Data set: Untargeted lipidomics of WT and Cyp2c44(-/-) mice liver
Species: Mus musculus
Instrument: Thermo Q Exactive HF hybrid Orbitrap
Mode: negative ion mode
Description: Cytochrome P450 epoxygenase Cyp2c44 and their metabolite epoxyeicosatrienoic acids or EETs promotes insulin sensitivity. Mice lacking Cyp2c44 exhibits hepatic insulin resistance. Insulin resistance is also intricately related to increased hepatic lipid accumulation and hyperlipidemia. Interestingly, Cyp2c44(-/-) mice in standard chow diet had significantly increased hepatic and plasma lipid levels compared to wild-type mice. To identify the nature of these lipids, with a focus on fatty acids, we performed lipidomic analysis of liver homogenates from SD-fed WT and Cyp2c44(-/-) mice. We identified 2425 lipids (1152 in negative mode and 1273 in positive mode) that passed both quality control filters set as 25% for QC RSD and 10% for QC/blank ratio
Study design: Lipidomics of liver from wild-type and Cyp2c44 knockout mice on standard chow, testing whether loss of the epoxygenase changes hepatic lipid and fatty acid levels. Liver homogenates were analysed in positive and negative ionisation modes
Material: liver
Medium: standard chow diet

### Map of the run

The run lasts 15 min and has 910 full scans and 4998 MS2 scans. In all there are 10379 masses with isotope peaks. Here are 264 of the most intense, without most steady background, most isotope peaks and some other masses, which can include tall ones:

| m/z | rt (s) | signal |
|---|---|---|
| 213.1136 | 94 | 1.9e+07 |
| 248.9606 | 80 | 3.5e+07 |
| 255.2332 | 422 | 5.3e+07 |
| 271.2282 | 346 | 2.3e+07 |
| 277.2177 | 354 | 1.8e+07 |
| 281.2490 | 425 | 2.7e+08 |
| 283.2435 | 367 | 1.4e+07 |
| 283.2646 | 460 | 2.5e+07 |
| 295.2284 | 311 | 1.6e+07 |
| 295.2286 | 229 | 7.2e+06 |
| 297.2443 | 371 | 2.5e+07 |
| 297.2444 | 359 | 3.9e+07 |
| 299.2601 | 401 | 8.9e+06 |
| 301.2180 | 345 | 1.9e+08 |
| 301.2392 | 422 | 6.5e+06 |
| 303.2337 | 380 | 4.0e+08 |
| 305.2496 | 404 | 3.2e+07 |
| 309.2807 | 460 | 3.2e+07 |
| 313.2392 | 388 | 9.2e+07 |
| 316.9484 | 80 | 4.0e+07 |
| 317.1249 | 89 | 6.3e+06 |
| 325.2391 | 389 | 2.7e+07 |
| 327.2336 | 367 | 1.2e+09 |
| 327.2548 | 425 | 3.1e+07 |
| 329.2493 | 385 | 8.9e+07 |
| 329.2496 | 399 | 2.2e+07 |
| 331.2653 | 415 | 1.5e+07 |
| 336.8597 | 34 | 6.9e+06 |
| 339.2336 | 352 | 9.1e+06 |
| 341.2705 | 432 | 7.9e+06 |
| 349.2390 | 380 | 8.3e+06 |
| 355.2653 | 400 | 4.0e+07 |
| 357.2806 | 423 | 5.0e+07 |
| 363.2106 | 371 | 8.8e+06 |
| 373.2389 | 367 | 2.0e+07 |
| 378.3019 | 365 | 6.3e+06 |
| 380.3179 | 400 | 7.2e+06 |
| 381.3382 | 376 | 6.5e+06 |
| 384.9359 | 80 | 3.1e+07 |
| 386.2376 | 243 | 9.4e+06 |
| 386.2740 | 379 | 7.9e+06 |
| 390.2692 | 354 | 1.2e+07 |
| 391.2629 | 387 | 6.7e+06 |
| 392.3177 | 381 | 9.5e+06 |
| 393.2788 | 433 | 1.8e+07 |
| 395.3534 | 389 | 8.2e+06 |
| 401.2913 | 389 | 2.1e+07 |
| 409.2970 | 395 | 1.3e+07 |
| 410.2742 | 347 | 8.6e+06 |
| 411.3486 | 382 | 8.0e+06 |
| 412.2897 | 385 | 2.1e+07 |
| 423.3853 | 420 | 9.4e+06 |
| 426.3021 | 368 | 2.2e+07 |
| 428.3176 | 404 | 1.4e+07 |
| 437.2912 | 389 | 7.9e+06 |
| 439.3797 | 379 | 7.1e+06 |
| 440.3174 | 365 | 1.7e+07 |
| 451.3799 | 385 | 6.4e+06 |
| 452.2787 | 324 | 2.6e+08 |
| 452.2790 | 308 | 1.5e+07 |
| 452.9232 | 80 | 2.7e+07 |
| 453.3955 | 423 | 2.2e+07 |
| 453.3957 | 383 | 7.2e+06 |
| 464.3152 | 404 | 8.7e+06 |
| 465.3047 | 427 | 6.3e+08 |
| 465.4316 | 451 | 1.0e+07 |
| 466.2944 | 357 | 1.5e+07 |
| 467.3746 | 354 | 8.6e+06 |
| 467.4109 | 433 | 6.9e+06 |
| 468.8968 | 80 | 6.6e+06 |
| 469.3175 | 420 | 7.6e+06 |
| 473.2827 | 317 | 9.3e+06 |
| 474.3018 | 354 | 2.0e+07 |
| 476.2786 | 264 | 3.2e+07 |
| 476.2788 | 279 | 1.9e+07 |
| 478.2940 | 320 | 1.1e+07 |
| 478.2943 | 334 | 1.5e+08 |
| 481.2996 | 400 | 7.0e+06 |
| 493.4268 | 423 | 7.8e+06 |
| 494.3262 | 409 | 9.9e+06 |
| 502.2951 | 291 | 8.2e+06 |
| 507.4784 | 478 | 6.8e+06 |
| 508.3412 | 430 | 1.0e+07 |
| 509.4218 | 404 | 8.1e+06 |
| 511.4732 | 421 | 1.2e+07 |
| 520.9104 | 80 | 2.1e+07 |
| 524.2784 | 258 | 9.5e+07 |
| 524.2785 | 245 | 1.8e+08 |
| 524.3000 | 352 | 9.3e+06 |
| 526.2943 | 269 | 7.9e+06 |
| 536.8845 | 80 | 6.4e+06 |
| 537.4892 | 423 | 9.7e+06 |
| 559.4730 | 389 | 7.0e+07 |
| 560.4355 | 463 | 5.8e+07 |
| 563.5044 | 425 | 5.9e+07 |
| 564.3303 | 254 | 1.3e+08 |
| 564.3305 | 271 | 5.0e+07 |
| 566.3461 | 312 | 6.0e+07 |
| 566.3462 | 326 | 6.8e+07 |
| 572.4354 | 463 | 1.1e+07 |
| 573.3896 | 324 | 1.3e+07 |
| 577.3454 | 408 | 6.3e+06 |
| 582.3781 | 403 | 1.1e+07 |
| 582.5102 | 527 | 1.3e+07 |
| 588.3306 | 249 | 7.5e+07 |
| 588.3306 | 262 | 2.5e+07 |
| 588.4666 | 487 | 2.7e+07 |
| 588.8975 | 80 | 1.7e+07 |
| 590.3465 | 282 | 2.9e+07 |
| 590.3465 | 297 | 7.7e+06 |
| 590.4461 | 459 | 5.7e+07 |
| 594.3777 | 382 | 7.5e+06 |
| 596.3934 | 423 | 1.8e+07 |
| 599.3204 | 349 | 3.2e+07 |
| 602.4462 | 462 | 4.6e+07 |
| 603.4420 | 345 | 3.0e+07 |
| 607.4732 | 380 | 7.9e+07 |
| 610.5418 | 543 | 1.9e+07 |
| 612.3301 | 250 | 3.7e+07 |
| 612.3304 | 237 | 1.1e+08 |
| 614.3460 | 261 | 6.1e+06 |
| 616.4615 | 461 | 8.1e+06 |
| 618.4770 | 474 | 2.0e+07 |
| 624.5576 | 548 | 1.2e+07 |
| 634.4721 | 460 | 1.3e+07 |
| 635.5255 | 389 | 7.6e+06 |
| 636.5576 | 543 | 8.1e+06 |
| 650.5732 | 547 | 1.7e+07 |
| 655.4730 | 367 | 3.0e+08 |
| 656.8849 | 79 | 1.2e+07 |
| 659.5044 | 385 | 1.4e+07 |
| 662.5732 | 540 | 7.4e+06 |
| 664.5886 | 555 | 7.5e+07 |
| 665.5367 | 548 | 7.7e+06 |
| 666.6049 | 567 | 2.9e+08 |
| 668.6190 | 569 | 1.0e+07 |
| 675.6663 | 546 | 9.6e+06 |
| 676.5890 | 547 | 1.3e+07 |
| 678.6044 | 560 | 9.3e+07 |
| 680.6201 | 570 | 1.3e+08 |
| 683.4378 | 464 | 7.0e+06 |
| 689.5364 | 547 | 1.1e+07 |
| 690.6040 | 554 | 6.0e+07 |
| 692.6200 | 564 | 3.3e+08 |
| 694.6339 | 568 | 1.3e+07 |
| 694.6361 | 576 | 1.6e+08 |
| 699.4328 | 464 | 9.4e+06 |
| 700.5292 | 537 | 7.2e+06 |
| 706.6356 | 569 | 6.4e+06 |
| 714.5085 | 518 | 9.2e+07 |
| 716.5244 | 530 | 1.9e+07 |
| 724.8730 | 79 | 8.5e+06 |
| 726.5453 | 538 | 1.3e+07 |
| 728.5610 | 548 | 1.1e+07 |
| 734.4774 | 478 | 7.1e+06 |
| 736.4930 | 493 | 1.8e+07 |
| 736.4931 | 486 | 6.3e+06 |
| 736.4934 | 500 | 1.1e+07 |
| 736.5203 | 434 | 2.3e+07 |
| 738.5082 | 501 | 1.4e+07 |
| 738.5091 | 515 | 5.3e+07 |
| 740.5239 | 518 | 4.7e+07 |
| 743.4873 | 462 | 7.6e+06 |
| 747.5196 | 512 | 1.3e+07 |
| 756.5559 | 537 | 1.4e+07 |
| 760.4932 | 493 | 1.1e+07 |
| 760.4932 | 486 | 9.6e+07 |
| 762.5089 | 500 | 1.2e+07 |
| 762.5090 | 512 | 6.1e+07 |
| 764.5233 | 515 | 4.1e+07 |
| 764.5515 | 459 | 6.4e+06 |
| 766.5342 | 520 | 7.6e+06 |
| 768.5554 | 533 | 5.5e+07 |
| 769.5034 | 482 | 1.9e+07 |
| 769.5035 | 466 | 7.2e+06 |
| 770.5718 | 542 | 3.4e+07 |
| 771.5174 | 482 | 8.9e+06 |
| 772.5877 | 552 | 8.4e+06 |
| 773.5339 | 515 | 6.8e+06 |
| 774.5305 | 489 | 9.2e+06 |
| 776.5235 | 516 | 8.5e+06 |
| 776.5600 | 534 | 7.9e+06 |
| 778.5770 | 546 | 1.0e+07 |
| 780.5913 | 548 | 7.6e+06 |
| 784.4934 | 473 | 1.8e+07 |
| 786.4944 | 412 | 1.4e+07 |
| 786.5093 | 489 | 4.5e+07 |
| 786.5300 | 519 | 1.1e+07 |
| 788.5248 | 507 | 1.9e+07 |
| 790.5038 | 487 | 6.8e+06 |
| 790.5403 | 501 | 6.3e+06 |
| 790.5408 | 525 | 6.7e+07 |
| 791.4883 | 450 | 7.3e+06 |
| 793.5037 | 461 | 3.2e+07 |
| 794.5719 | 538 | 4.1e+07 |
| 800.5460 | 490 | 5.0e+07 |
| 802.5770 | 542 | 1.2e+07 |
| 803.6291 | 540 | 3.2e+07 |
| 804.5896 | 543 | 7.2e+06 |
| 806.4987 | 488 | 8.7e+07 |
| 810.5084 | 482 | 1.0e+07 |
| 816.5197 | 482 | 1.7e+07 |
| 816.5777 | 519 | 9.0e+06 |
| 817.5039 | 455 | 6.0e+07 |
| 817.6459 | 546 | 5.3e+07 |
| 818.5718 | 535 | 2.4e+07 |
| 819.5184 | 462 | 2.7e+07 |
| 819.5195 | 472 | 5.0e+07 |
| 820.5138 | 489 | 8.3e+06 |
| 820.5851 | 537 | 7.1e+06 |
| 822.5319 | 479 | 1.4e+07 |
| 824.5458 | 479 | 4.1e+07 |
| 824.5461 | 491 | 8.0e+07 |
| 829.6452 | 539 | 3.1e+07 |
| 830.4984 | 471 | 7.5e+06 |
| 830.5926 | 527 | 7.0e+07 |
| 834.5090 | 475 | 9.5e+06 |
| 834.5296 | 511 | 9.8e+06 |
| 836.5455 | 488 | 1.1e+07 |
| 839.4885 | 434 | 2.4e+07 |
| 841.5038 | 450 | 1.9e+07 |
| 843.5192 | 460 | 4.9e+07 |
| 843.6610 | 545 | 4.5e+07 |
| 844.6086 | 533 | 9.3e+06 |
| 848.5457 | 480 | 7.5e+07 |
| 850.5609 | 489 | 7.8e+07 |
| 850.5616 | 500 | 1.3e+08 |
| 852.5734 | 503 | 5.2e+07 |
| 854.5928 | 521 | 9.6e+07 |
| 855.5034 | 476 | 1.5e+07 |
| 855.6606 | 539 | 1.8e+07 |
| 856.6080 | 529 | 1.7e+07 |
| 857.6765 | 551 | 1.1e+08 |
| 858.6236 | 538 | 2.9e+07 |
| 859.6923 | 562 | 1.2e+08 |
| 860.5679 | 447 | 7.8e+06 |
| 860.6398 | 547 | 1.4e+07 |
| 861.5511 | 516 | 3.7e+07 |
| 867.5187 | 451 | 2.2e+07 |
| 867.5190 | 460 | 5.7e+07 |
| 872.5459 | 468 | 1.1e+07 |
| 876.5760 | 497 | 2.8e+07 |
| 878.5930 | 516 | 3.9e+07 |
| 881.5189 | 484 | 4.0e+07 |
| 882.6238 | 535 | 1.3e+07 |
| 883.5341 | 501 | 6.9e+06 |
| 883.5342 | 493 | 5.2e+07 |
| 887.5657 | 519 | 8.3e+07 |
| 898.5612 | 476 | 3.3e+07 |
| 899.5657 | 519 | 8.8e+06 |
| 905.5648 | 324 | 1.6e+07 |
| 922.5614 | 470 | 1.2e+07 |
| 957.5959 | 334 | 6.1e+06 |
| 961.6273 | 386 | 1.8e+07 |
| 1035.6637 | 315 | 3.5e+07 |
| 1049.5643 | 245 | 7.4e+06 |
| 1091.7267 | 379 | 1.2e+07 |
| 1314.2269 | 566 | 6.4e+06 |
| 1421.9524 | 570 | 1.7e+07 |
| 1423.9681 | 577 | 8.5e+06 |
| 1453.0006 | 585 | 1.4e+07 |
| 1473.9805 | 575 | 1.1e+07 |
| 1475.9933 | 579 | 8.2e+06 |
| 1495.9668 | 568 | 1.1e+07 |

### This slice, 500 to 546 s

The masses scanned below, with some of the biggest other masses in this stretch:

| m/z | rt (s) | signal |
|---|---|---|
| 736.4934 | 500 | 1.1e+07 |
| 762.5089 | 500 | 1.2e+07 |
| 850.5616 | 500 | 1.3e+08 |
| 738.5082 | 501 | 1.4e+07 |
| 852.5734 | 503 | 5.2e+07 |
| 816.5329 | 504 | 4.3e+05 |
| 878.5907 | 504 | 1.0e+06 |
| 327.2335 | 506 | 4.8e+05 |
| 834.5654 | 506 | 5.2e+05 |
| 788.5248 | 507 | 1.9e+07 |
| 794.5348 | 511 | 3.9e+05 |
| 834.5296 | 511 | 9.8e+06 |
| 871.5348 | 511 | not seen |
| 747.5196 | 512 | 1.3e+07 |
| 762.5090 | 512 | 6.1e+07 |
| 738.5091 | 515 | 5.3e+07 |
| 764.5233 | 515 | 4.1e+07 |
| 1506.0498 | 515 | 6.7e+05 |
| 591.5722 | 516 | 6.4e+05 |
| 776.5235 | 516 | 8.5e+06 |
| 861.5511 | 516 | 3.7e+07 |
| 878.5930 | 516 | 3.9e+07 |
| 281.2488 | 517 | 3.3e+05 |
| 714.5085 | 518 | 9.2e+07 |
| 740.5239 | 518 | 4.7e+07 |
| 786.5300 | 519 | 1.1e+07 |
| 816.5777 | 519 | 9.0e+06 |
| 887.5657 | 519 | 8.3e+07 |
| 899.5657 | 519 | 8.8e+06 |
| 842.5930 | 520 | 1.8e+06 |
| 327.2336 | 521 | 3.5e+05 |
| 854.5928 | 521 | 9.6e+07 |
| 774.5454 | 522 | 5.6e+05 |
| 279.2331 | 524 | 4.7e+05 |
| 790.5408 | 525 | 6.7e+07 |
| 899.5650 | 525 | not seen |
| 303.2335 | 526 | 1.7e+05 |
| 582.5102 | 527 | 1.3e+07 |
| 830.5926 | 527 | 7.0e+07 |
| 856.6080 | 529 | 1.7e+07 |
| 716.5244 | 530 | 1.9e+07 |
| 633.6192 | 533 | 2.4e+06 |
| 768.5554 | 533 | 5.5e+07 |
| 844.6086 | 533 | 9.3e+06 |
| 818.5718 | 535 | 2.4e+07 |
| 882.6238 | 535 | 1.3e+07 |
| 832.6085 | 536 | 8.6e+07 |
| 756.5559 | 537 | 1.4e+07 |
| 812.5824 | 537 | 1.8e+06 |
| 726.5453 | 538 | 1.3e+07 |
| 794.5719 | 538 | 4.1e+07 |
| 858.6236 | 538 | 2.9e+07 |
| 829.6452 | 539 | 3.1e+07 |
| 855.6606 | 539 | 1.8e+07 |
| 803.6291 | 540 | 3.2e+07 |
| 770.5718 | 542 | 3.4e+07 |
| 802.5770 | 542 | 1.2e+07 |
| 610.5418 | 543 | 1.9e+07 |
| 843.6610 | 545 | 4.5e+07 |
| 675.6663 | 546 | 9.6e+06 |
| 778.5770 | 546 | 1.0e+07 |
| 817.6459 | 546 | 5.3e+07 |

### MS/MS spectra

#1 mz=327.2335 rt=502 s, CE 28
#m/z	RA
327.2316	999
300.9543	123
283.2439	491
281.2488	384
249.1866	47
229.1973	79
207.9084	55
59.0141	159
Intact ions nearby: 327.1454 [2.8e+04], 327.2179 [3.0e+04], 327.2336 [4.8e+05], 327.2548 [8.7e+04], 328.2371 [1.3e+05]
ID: Composition C22H31O2-; not identified further. Likely class: Fatty Acyls. Possibly formed in the source.
Fragment ions: m/z 59.0141 C2H3O2-; m/z 229.1973 C17H25- (loss of C5H6O2); m/z 249.1866 C16H25O2- (loss of C6H6); m/z 283.2439 C21H31- (loss of CO2); m/z 327.2316 C22H31O2- precursor

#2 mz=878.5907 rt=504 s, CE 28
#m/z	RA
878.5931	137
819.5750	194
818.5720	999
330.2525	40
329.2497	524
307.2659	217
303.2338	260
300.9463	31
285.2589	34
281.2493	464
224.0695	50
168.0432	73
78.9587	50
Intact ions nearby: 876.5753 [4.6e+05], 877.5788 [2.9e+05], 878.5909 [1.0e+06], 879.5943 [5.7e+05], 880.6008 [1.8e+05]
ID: PC 40:6, C48H84NO8P, [M+HCOO]-; phosphatidylcholine by its class-specific fragments.
Fragment ions: m/z 78.9587 O3P-; m/z 168.0432 C4H11NO4P-; m/z 224.0695 C7H15NO5P-; m/z 281.2493 C18H33O2-; m/z 303.2338 C20H31O2-; m/z 307.2659 C20H35O2-; m/z 329.2497 C22H33O2-; m/z 818.5720 C47H81NO8P- (loss of C2H4O2); m/z 878.5931 C49H85NO10P- precursor

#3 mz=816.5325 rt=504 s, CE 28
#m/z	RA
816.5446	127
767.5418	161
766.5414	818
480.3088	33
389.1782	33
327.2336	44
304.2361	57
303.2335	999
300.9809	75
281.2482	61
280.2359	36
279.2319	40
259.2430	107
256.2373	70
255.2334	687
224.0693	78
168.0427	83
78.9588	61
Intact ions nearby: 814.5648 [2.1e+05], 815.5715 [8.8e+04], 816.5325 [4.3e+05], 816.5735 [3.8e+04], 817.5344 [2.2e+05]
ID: Likely the lipid PC 36:4 (C44H80NO8P, [M+Cl]-).
Fragment ions: m/z 255.2334 C16H31O2-; m/z 259.2430 C19H31-; m/z 281.2482 C18H33O2-; m/z 303.2335 C20H31O2-; m/z 327.2336 C22H31O2-

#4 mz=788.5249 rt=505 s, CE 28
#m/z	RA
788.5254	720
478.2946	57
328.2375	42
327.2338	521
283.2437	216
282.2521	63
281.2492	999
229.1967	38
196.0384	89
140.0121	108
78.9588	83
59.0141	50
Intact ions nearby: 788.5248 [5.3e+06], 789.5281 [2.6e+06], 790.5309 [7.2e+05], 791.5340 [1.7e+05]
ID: phosphatidylethanolamine; PE 18:1_22:6; C45H76NO8P; [M-H]-.
Fragment ions: m/z 59.0141 C2H3O2-; m/z 78.9588 O3P-; m/z 140.0121 C2H7NO4P-; m/z 196.0384 C5H11NO5P-; m/z 281.2492 C18H33O2-; m/z 283.2437 C21H31-; m/z 327.2338 C22H31O2-; m/z 478.2946 C23H45NO7P-; m/z 788.5254 C45H75NO8P- precursor

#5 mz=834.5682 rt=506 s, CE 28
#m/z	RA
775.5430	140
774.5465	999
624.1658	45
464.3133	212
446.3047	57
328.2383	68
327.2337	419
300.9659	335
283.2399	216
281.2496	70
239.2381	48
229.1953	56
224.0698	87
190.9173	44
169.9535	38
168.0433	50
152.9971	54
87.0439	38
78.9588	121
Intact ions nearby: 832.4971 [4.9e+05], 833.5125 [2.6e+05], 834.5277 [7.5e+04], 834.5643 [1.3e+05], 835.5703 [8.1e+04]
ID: Likely the lipid PC O-38:7 (C46H80NO7P, [M+HCOO]-).
Fragment ions: m/z 78.9588 O3P-; m/z 168.0433 C4H11NO4P-; m/z 224.0698 C7H15NO5P-; m/z 239.2381 C16H31O-; m/z 281.2496 C18H33O2-; m/z 327.2337 C22H31O2-; m/z 446.3047 C23H45NO5P-; m/z 464.3133 C27H44O6-•; m/z 774.5465 C45H77NO7P- (loss of C2H4O2)

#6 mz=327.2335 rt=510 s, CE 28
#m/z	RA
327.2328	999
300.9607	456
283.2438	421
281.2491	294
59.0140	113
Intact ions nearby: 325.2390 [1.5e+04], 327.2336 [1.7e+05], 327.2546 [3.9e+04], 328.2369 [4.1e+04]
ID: Composition C22H31O2-; not identified further. Possibly formed in the source.

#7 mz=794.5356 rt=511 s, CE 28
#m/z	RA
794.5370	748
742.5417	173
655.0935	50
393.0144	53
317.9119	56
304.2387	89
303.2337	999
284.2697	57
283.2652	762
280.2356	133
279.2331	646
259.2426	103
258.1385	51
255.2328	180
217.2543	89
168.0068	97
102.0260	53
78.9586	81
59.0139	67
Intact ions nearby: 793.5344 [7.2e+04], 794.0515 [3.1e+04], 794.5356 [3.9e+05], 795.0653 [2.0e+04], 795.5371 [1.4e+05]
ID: Tentative composition C44H77NO9P-.
Fragment ions: m/z 59.0139 C2H3O2-; m/z 78.9586 O3P-; m/z 168.0068 C3H7NO5P-; m/z 255.2328 C16H31O2-; m/z 259.2426 C19H31-; m/z 279.2331 C18H31O2-; m/z 283.2652 C18H35O2-; m/z 303.2337 C20H31O2-; m/z 794.5370 C44H77NO9P- precursor

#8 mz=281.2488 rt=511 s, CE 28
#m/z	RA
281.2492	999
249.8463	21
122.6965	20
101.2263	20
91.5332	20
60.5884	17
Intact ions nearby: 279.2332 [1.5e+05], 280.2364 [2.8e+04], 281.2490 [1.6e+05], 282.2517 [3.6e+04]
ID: Composition C18H33O2-; not identified further. This scan alone may not settle the call.

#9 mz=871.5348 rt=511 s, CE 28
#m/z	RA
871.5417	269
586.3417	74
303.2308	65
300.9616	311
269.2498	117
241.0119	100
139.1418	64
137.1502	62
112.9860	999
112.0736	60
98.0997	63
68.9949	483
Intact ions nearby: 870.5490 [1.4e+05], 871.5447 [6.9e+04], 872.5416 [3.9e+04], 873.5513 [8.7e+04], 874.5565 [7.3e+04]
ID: Tentative composition C46H80O13P-. Some main peaks are unassigned, so the spectrum may be mixed.

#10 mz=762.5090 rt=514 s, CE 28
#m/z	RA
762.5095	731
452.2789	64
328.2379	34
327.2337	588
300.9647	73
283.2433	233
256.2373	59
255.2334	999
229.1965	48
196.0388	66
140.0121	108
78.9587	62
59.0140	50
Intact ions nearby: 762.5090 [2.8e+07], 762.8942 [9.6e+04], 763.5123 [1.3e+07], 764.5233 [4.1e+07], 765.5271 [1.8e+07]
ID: [M-H]- of PE 16:0_22:6, C43H74NO8P (rule-based lipid annotation).
Fragment ions: m/z 59.0140 C2H3O2-; m/z 78.9587 O3P-; m/z 140.0121 C2H7NO4P-; m/z 196.0388 C5H11NO5P-; m/z 229.1965 C17H25-; m/z 255.2334 C16H31O2-; m/z 283.2433 C21H31-; m/z 327.2337 C22H31O2-; m/z 452.2789 C21H43NO7P-; m/z 762.5095 C43H73NO8P- precursor

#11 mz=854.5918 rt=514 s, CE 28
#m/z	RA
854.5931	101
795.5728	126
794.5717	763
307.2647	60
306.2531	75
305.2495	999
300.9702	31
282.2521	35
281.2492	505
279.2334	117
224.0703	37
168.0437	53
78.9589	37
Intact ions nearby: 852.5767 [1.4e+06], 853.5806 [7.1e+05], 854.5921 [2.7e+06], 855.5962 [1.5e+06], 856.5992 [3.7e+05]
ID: Level 3: PC 18:1_20:3 | C46H84NO8P | [M+HCOO]-.
Fragment ions: m/z 168.0437 C4H11NO4P-; m/z 279.2334 C18H31O2-; m/z 281.2492 C18H33O2-; m/z 305.2495 C20H33O2-; m/z 307.2647 C20H35O2-; m/z 794.5717 C45H81NO8P- (loss of C2H4O2); m/z 854.5931 C47H85NO10P- precursor

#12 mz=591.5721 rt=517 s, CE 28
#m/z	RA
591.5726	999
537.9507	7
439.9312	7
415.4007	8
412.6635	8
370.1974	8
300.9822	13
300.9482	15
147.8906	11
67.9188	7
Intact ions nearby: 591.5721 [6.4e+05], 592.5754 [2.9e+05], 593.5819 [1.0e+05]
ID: Likely inorganic or metal-containing ion.

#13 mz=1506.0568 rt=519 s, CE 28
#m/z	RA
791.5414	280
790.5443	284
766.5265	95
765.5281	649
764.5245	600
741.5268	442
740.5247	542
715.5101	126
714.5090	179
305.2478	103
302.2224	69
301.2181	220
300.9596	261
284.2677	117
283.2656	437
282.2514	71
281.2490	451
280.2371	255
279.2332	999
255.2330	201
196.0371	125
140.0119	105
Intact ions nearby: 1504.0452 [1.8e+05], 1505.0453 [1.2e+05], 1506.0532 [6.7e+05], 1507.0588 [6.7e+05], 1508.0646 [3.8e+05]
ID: Composition C84H151N2O16P2-; not identified further. This ion alone may not settle the call. Some main peaks are unassigned, so the spectrum may be mixed.

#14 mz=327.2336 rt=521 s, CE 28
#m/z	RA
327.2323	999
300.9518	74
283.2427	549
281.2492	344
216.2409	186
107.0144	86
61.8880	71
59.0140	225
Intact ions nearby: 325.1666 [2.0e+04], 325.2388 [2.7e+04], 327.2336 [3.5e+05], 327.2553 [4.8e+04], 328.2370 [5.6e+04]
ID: Composition C22H31O2-; not identified further. Likely class: Fatty Acyls. Possibly formed in the source.
Fragment ions: m/z 59.0140 C2H3O2-; m/z 283.2427 C21H31- (loss of CO2); m/z 327.2323 C22H31O2- precursor

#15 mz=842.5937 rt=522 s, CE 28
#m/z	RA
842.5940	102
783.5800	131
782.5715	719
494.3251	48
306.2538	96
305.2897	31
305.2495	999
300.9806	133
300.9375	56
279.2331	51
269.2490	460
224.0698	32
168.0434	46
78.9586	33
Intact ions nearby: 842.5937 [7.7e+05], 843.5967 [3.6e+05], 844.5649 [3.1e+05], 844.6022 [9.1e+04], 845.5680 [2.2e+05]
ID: phosphatidylcholine; PC 17:0_20:3; C45H84NO8P; [M+HCOO]-.
Fragment ions: m/z 168.0434 C4H11NO4P-; m/z 269.2490 C17H33O2-; m/z 279.2331 C18H31O2-; m/z 305.2495 C20H33O2-; m/z 494.3251 C24H49NO7P-; m/z 782.5715 C44H81NO8P- (loss of C2H4O2); m/z 783.5800 C44H82NO8P-•; m/z 842.5940 C46H85NO10P- precursor

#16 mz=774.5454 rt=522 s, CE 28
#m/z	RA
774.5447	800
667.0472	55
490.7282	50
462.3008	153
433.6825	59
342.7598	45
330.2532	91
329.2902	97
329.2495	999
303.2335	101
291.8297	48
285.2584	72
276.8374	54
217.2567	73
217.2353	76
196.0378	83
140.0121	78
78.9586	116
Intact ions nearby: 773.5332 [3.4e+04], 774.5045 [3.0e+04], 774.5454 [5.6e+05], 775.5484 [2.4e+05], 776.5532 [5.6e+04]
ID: Tentatively the lipid PE O-40:7 (C45H78NO7P, [M-H]-).
Fragment ions: m/z 78.9586 O3P-; m/z 140.0121 C2H7NO4P-; m/z 196.0378 C5H11NO5P-; m/z 285.2584 C21H33-; m/z 303.2335 C20H31O2-; m/z 329.2495 C22H33O2-; m/z 462.3008 C23H45NO6P-; m/z 774.5447 C45H77NO7P- precursor

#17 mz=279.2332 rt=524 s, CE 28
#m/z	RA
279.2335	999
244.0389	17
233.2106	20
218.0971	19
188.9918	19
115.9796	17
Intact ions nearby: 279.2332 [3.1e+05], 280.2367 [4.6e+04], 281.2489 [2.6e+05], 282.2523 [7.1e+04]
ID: Tentative composition C18H31O2-. Possibly formed in the source.

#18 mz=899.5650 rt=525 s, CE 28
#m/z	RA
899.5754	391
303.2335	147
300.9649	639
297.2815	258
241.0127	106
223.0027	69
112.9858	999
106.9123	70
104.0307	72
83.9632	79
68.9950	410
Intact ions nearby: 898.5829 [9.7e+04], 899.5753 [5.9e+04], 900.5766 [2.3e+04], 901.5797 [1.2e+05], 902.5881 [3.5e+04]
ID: PI 19:0_20:4, C48H85O13P, [M-H]-; phosphatidylinositol by its class-specific fragments.
Fragment ions: m/z 241.0127 C6H10O8P-; m/z 297.2815 C19H37O2-; m/z 303.2335 C20H31O2-; m/z 899.5754 C48H84O13P- precursor

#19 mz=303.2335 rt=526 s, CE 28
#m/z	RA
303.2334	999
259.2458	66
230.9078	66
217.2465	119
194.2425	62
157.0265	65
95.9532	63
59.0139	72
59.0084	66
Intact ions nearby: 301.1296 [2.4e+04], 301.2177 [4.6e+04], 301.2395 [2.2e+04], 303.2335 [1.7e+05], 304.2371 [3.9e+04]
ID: Tentative composition C20H31O2-. This scan alone may not settle the call.

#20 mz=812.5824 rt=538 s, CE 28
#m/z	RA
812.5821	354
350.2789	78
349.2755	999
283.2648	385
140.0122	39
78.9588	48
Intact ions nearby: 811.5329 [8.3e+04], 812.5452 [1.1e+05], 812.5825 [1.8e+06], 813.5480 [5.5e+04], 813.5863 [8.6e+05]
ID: Tentative composition C45H83NO9P-.
Fragment ions: m/z 78.9588 O3P-; m/z 283.2648 C18H35O2-; m/z 349.2755 C22H37O3-; m/z 812.5821 C45H83NO9P- precursor

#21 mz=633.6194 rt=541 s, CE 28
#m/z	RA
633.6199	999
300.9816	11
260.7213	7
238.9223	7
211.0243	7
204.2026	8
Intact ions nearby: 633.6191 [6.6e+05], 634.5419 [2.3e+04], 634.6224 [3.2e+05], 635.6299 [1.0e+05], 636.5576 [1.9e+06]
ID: Likely inorganic or metal-containing ion.

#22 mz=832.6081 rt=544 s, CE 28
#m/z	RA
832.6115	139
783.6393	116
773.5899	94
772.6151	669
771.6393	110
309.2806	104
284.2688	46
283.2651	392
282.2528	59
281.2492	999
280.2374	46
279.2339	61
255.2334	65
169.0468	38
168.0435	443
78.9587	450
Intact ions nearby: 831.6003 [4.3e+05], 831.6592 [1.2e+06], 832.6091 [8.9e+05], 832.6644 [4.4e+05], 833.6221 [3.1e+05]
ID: Composition C45H87NO10P-; not identified further.
Fragment ions: m/z 78.9587 O3P-; m/z 168.0435 C4H11NO4P-; m/z 255.2334 C16H31O2-; m/z 279.2339 C18H31O2-; m/z 281.2492 C18H33O2-; m/z 283.2651 C18H35O2-; m/z 309.2806 C20H37O2-; m/z 832.6115 C45H87NO10P- precursor

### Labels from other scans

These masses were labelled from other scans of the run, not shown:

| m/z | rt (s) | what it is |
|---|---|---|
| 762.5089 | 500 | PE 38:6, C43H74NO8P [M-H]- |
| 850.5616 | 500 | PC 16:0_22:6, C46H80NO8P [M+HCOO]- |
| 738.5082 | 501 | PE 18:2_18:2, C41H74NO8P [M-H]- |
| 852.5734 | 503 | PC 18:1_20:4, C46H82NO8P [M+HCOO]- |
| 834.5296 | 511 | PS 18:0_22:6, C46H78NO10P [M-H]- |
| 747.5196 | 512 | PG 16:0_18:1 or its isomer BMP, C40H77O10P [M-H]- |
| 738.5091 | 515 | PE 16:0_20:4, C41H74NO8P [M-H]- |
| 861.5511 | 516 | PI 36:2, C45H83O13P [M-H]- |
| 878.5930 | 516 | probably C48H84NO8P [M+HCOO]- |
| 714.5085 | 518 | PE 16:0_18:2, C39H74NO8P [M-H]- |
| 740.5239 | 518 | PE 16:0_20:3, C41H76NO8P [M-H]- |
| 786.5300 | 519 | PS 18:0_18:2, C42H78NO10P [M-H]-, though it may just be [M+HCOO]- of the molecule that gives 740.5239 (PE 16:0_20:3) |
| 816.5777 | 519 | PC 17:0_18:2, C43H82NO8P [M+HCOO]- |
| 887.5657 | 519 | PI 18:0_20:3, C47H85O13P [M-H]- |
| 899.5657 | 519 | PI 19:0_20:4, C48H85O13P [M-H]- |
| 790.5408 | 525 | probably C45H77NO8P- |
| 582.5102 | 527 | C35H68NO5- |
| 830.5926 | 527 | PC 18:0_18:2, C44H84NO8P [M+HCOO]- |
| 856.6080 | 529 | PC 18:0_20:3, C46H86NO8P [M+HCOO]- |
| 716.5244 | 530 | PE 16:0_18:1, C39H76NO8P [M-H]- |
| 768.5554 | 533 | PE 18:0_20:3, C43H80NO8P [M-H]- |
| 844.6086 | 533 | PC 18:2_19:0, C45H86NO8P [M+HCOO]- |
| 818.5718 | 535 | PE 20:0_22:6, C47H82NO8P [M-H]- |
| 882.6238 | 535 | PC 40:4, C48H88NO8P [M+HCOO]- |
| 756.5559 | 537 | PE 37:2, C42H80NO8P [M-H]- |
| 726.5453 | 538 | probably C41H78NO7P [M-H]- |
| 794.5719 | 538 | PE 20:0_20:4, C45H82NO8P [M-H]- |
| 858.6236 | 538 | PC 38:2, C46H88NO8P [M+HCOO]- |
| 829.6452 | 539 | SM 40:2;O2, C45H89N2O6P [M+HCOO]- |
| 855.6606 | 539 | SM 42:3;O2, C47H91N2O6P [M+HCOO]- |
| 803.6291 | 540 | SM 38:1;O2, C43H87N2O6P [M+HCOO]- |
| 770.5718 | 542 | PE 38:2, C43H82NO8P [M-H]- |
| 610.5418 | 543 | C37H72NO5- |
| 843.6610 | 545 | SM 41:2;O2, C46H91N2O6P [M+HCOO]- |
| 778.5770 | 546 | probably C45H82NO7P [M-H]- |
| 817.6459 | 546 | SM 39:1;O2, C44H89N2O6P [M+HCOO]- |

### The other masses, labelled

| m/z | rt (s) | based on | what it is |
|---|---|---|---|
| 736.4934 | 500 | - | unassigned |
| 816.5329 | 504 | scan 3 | likely PC 36:4, C44H80NO8P [M+Cl]- |
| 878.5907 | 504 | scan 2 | PC 40:6, C48H84NO8P [M+HCOO]- |
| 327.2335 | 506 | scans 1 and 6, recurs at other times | C22H31O2- (perhaps background, or a peak's tail) |
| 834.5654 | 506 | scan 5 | likely PC O-38:7, C46H80NO7P [M+HCOO]- |
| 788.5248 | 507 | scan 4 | PE 18:1_22:6, C45H76NO8P [M-H]- |
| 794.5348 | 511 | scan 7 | tentatively C44H77NO9P- |
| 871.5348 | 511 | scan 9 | tentatively C46H80O13P- (the spectrum may be mixed) (not in the survey scan, so doubtful) |
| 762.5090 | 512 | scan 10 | PE 16:0_22:6, C43H74NO8P [M-H]- |
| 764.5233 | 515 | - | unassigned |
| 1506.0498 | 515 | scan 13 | probably C84H151N2O16P2- (the spectrum may be mixed) |
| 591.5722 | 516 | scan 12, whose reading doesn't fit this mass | unassigned |
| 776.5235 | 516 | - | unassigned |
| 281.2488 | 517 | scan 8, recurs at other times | probably C18H33O2- (perhaps background, or a peak's tail) |
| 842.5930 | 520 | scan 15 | PC 17:0_20:3, C45H84NO8P [M+HCOO]- |
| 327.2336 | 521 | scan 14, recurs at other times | C22H31O2- (perhaps background, or a peak's tail) |
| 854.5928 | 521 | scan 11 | PC 18:1_20:3, C46H84NO8P [M+HCOO]- |
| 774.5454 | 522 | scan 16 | tentatively PE O-40:7, C45H78NO7P [M-H]- |
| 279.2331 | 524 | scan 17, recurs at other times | tentatively C18H31O2- (perhaps background, or a peak's tail) |
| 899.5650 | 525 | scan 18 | PI 19:0_20:4, C48H85O13P [M-H]- (not in the survey scan, so doubtful) |
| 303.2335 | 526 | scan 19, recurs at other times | tentatively C20H31O2- (perhaps background, or a peak's tail) |
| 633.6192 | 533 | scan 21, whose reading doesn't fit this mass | unassigned |
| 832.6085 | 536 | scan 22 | C45H87NO10P- |
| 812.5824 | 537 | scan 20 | tentatively C45H83NO9P- |
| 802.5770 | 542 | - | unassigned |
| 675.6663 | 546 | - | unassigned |